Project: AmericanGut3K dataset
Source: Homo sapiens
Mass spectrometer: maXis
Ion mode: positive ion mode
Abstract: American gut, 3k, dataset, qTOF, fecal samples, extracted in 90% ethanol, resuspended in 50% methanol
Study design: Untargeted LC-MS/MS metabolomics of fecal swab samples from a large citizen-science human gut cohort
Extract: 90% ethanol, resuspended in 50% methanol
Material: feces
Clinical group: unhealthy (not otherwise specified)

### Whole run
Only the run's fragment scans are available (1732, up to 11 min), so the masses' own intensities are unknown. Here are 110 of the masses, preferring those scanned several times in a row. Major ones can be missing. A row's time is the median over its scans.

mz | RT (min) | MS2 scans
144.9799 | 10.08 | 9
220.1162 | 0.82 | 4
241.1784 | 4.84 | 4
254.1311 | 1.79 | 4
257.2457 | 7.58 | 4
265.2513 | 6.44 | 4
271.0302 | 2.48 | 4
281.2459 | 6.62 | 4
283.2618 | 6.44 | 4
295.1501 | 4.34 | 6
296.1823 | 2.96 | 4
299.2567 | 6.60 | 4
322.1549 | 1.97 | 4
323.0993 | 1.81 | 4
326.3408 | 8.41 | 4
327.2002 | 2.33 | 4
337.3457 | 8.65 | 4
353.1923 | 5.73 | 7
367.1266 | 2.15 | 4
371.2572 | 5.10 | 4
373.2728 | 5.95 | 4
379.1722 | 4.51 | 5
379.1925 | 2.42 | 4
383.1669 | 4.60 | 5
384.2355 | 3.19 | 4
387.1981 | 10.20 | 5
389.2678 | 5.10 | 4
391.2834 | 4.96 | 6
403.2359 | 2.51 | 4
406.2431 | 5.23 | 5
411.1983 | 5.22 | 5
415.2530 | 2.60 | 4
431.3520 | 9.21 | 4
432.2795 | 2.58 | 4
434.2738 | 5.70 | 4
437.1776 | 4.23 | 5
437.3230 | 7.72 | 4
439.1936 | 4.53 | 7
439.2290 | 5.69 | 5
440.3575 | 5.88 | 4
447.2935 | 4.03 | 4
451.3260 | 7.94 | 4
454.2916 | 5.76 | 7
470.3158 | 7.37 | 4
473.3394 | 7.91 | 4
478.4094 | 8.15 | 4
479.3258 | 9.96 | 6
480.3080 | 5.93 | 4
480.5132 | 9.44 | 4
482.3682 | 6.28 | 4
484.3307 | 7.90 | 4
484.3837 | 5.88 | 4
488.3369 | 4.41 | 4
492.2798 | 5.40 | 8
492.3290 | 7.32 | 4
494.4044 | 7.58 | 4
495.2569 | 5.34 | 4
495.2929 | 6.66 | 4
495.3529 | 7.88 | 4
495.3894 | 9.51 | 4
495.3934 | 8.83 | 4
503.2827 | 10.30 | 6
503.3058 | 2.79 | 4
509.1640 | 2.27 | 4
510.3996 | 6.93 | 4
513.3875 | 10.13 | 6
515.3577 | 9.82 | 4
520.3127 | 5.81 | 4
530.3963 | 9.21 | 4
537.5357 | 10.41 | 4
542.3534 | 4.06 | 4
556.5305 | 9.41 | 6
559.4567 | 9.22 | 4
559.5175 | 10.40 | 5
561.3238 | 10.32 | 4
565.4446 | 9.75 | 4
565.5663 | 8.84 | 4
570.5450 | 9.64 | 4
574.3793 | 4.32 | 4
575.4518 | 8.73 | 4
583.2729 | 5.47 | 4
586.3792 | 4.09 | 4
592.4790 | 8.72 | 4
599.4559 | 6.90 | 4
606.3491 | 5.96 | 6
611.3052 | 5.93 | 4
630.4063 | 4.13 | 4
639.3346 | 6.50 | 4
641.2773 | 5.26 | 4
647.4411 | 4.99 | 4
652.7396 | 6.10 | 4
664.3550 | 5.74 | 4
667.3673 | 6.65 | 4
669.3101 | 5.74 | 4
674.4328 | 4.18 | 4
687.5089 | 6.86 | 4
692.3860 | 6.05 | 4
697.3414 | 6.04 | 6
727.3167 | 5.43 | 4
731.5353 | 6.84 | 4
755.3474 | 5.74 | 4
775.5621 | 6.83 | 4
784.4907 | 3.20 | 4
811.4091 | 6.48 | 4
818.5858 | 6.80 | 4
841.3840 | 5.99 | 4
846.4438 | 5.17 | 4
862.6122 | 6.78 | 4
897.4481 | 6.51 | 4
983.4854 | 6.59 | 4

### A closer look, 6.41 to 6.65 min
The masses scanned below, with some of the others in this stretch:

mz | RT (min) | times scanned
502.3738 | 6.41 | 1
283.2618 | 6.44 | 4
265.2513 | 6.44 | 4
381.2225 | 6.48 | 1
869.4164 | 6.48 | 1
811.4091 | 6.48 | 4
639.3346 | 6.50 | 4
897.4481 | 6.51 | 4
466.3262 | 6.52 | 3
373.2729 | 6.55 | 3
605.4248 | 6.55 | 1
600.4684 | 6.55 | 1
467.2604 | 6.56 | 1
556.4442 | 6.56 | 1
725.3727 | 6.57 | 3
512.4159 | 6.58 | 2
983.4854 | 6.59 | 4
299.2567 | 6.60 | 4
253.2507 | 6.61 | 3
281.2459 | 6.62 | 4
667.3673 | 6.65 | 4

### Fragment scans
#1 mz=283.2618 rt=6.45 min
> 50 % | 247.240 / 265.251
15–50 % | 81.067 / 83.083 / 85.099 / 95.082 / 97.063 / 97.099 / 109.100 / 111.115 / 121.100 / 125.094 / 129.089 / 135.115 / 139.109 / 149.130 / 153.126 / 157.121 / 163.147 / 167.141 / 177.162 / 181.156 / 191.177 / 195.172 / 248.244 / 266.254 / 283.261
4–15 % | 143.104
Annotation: The ion is C18H35O2+. A better scan would help confirm this. Some main peaks are unassigned, so the spectrum may be mixed.

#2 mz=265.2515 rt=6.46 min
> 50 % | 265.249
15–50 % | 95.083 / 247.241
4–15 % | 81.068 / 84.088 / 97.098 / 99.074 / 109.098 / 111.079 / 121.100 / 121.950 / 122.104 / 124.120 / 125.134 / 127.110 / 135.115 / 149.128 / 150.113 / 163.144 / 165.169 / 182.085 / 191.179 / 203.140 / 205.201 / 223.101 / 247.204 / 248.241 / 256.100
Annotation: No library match. Formula: undetermined. Losses from the precursor: H2O to 247.241.

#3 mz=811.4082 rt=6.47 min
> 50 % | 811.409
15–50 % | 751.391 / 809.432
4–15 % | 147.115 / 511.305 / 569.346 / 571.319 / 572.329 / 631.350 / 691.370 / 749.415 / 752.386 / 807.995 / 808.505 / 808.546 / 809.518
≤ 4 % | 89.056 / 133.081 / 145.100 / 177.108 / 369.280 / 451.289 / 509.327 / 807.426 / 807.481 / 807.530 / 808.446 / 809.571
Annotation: Tentative composition C39H64NaO16+. A better scan would help confirm this.

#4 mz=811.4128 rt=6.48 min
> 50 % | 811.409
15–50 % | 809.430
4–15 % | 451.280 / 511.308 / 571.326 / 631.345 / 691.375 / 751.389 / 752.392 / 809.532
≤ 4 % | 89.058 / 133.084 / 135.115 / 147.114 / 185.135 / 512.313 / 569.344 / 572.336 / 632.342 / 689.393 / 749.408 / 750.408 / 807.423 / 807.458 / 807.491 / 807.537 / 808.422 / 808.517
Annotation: Tentative composition C41H63O16+. A better scan would help confirm this.

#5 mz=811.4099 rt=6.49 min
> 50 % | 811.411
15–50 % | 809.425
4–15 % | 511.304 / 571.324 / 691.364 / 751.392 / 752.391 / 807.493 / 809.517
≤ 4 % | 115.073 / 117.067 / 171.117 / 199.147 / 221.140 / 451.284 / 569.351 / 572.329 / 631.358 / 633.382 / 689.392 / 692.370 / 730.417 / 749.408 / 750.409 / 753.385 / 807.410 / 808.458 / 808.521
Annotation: Tentative composition C39H64NaO16+.

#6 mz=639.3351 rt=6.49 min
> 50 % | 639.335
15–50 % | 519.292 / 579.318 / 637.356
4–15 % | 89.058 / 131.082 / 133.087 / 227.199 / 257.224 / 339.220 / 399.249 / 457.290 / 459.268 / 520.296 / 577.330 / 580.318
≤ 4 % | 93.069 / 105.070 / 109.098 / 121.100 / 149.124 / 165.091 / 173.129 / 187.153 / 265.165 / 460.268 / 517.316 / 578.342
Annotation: Tentative composition C31H52NaO12+. A better scan would help confirm this. Estimated probability 0.79.
Peak formulas, by exact mass:
- 639.335 = C31H52NaO12+ precursor
- 580.318 = C29H49NaO10+•
- 579.318 = C31H47O10+
- 577.330 = C30H50NaO9+ (loss of CH2O3)
- 460.268 = C23H40O9+•
- 459.268 = C25H40NaO6+
- 457.290 = C26H42NaO5+
- 399.249 = C23H36NaO4+
- 265.165 = C12H25O6+
- 165.091 = C10H13O2+
- 105.070 = C8H9+
- 93.069 = C7H9+

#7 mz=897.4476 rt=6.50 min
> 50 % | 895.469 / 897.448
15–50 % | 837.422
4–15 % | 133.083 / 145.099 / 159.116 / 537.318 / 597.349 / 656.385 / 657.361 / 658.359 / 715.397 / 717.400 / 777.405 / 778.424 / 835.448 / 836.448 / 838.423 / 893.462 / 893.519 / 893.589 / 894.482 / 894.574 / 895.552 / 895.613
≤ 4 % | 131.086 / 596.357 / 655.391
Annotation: Tentative composition C43H70NaO18+. A better scan would help confirm this.

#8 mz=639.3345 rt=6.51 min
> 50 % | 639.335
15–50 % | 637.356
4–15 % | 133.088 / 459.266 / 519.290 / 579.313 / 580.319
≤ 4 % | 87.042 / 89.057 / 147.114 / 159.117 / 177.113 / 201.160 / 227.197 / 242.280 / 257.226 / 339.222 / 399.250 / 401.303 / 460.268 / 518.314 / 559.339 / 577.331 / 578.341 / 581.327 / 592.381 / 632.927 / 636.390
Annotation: Tentative composition C31H52NaO12+. A better scan would help confirm this.

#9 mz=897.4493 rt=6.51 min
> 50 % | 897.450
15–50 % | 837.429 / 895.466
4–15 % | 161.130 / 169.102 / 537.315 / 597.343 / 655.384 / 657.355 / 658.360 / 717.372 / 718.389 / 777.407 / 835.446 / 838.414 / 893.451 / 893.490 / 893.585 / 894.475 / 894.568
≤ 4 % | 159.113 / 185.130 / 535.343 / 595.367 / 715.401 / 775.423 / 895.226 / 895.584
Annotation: Tentative composition C43H70NaO18+. A better scan would help confirm this. Estimated probability 0.70.
Peak formulas, by exact mass:
- 897.450 = C43H70NaO18+ precursor
- 837.429 = C43H65O16+
- 835.446 = C42H68NaO15+ (loss of CH2O3)
- 777.407 = C41H61O14+
- 718.389 = C37H59NaO12+•
- 717.372 = C35H57O15+
- 657.355 = C35H54NaO10+
- 537.315 = C31H46NaO6+
- 535.343 = C25H52NaO10+
- 169.102 = C13H13+

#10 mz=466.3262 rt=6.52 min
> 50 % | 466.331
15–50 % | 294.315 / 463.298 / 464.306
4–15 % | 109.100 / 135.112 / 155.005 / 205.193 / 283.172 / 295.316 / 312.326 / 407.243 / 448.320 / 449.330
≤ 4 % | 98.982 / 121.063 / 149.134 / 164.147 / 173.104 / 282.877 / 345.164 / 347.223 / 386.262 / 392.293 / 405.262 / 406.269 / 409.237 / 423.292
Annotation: The ion is C23H49NO6P+. A better scan would help confirm this.

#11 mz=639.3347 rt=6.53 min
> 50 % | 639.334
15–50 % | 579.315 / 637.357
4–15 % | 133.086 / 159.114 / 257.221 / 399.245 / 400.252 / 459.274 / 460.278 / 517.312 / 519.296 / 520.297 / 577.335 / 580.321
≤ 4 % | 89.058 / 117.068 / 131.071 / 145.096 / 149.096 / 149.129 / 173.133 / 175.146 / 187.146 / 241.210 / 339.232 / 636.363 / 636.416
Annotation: Tentative composition C31H52NaO12+. A better scan would help confirm this. Estimated probability 0.77.
Peak formulas, by exact mass:
- 639.334 = C31H52NaO12+ precursor
- 577.335 = C30H50NaO9+ (loss of CH2O3)
- 519.296 = C29H43O8+
- 459.274 = C25H40NaO6+
- 339.232 = C23H31O2+
- 173.133 = C13H17+
- 149.096 = C10H13O+

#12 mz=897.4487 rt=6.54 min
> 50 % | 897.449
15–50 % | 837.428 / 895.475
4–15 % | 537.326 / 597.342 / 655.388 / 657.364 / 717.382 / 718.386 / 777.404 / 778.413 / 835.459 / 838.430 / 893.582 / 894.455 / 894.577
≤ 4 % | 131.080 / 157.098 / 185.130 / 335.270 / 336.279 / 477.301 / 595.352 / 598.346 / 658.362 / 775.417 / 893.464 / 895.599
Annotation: Tentative composition C43H70NaO18+. Another ion of the same compound would help confirm this. Estimated probability 0.74.
Peak formulas, by exact mass:
- 897.449 = C43H70NaO18+ precursor
- 775.417 = C40H64NaO13+
- 718.386 = C37H59NaO12+•
- 717.382 = C37H58NaO12+

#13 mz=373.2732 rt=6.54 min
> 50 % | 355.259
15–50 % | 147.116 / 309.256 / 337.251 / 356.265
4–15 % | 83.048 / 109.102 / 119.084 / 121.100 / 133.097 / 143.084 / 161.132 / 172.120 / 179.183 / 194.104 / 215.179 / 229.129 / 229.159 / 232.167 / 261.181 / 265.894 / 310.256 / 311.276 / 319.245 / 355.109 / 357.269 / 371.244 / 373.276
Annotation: The ion is C24H37O3+. A better scan would help confirm this.

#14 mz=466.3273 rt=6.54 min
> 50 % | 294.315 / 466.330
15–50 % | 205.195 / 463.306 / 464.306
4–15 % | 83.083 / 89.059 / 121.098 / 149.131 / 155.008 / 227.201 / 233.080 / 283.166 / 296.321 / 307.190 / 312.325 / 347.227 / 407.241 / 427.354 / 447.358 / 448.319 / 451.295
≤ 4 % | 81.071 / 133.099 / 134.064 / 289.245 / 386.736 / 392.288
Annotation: The ion is C23H49NO6P+. A better scan would help confirm this.

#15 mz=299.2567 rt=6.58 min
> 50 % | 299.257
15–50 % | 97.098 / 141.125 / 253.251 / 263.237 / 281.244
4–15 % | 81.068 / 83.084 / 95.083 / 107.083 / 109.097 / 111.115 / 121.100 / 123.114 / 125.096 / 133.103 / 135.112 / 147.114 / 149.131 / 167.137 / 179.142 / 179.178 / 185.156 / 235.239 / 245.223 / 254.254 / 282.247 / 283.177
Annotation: The ion is C18H35O3+. A better scan would help confirm this.

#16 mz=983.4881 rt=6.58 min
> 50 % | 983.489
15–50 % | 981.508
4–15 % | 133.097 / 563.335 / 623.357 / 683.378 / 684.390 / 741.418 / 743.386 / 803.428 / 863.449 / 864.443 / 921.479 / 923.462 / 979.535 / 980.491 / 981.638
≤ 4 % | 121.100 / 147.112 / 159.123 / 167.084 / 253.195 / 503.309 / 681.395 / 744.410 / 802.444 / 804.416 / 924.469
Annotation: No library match. Formula: undetermined. Losses from the precursor: C2H4O2 to 923.462. Low-mass fragments fit 159.123 C6H15N4O+, 147.112 C6H15N2O2+, 121.100 C9H13+.

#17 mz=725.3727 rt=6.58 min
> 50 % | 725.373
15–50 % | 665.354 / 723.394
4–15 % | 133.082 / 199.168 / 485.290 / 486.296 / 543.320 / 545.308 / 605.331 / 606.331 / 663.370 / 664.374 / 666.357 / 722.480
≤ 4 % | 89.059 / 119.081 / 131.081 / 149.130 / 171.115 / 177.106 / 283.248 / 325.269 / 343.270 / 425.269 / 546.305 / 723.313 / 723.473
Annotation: Tentative composition C35H58NaO14+. A better scan would help confirm this. Estimated probability 0.79.
Peak formulas, by exact mass:
- 725.373 = C35H58NaO14+ precursor
- 665.354 = C35H53O12+
- 664.374 = C34H57NaO11+•
- 663.370 = C34H56NaO11+ (loss of CH2O3)
- 546.305 = C27H46O11+•
- 545.308 = C29H46NaO8+
- 486.296 = C27H43NaO6+•
- 325.269 = C18H38NaO3+
- 199.168 = C12H23O2+
- 89.059 = C4H9O2+

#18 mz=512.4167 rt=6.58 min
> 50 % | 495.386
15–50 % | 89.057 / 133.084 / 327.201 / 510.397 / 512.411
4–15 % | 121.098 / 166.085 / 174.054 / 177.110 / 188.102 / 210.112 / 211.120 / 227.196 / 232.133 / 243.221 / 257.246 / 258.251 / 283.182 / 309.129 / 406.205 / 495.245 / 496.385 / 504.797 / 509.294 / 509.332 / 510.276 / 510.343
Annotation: Tentative composition C26H58NO8+. Estimated probability 0.58.
Peak formulas, by exact mass:
- 512.411 = C26H58NO8+ precursor
- 496.385 = C25H54NO8+ (loss of CH4)
- 495.386 = C26H55O8+ (loss of NH3)
- 327.201 = C14H31O8+
- 257.246 = C16H33O2+
- 210.112 = C11H16NO3+
Ranked candidates for C26H54O8 [M+NH4]+:
- 0.20 Dodecylheptaglycol, CCCCCCCCCCCCOCCOCCOCCOCCOCCOCCOCCO
- 0.80 none of these

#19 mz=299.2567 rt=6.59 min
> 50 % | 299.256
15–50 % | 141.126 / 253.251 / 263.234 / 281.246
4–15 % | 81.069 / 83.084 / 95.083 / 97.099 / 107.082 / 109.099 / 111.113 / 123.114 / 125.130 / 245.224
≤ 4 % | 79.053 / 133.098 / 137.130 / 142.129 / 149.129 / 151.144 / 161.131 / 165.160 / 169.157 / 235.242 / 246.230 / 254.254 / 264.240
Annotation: The ion is C18H35O3+. A better scan would help confirm this.

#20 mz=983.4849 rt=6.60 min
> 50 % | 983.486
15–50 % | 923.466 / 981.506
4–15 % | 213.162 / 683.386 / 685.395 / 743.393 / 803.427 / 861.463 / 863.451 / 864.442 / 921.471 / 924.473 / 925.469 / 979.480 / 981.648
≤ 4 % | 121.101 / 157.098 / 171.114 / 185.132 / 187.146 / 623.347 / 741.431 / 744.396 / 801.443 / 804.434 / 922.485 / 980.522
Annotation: Tentative composition C47H76NaO20+. A better scan would help confirm this. Estimated probability 0.79.
Peak formulas, by exact mass:
- 983.486 = C47H76NaO20+ precursor
- 923.466 = C47H71O18+
- 922.485 = C46H75NaO17+•
- 921.471 = C44H73O20+ (loss of C3H3Na)
- 864.442 = C43H69NaO16+•
- 683.386 = C32H59O15+
- 623.347 = C26H55O16+
- 185.132 = C14H17+
- 121.101 = C9H13+

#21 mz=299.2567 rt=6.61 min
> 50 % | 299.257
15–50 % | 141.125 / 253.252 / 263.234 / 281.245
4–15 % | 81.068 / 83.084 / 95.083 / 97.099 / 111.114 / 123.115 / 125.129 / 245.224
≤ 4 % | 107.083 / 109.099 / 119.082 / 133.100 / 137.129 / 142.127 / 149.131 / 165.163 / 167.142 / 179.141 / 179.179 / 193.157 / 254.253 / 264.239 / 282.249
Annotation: The ion is C18H35O3+. A better scan would help confirm this.

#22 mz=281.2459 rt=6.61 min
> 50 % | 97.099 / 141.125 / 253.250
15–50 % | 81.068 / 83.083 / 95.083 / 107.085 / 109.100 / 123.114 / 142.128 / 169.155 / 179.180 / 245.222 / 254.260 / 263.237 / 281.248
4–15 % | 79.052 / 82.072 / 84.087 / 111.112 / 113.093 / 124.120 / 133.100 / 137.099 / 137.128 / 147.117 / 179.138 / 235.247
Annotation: The ion is C18H33O2+. A better scan would help confirm this. Some main peaks are unassigned, so the spectrum may be mixed.

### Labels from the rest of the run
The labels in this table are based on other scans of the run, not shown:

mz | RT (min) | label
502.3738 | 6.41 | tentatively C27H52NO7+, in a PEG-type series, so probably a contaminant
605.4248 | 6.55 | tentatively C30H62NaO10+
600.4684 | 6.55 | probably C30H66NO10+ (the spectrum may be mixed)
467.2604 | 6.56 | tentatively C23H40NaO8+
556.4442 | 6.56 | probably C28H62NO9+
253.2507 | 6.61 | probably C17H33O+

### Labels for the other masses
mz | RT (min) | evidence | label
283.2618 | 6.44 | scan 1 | probably C18H35O2+ (the spectrum may be mixed)
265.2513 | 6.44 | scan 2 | unassigned
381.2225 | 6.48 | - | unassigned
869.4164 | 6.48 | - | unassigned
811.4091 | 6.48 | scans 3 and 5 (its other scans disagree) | tentatively C39H64NaO16+
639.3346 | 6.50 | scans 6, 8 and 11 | tentatively C31H52NaO12+
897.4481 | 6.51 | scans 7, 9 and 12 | tentatively C43H70NaO18+
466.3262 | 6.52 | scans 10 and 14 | probably C23H49NO6P+
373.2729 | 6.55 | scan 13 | probably C24H37O3+
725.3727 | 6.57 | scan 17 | tentatively C35H58NaO14+
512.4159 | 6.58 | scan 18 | tentatively C26H58NO8+
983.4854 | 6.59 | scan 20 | tentatively C47H76NaO20+
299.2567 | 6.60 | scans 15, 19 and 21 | probably C18H35O3+
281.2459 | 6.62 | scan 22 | probably C18H33O2+ (the spectrum may be mixed)
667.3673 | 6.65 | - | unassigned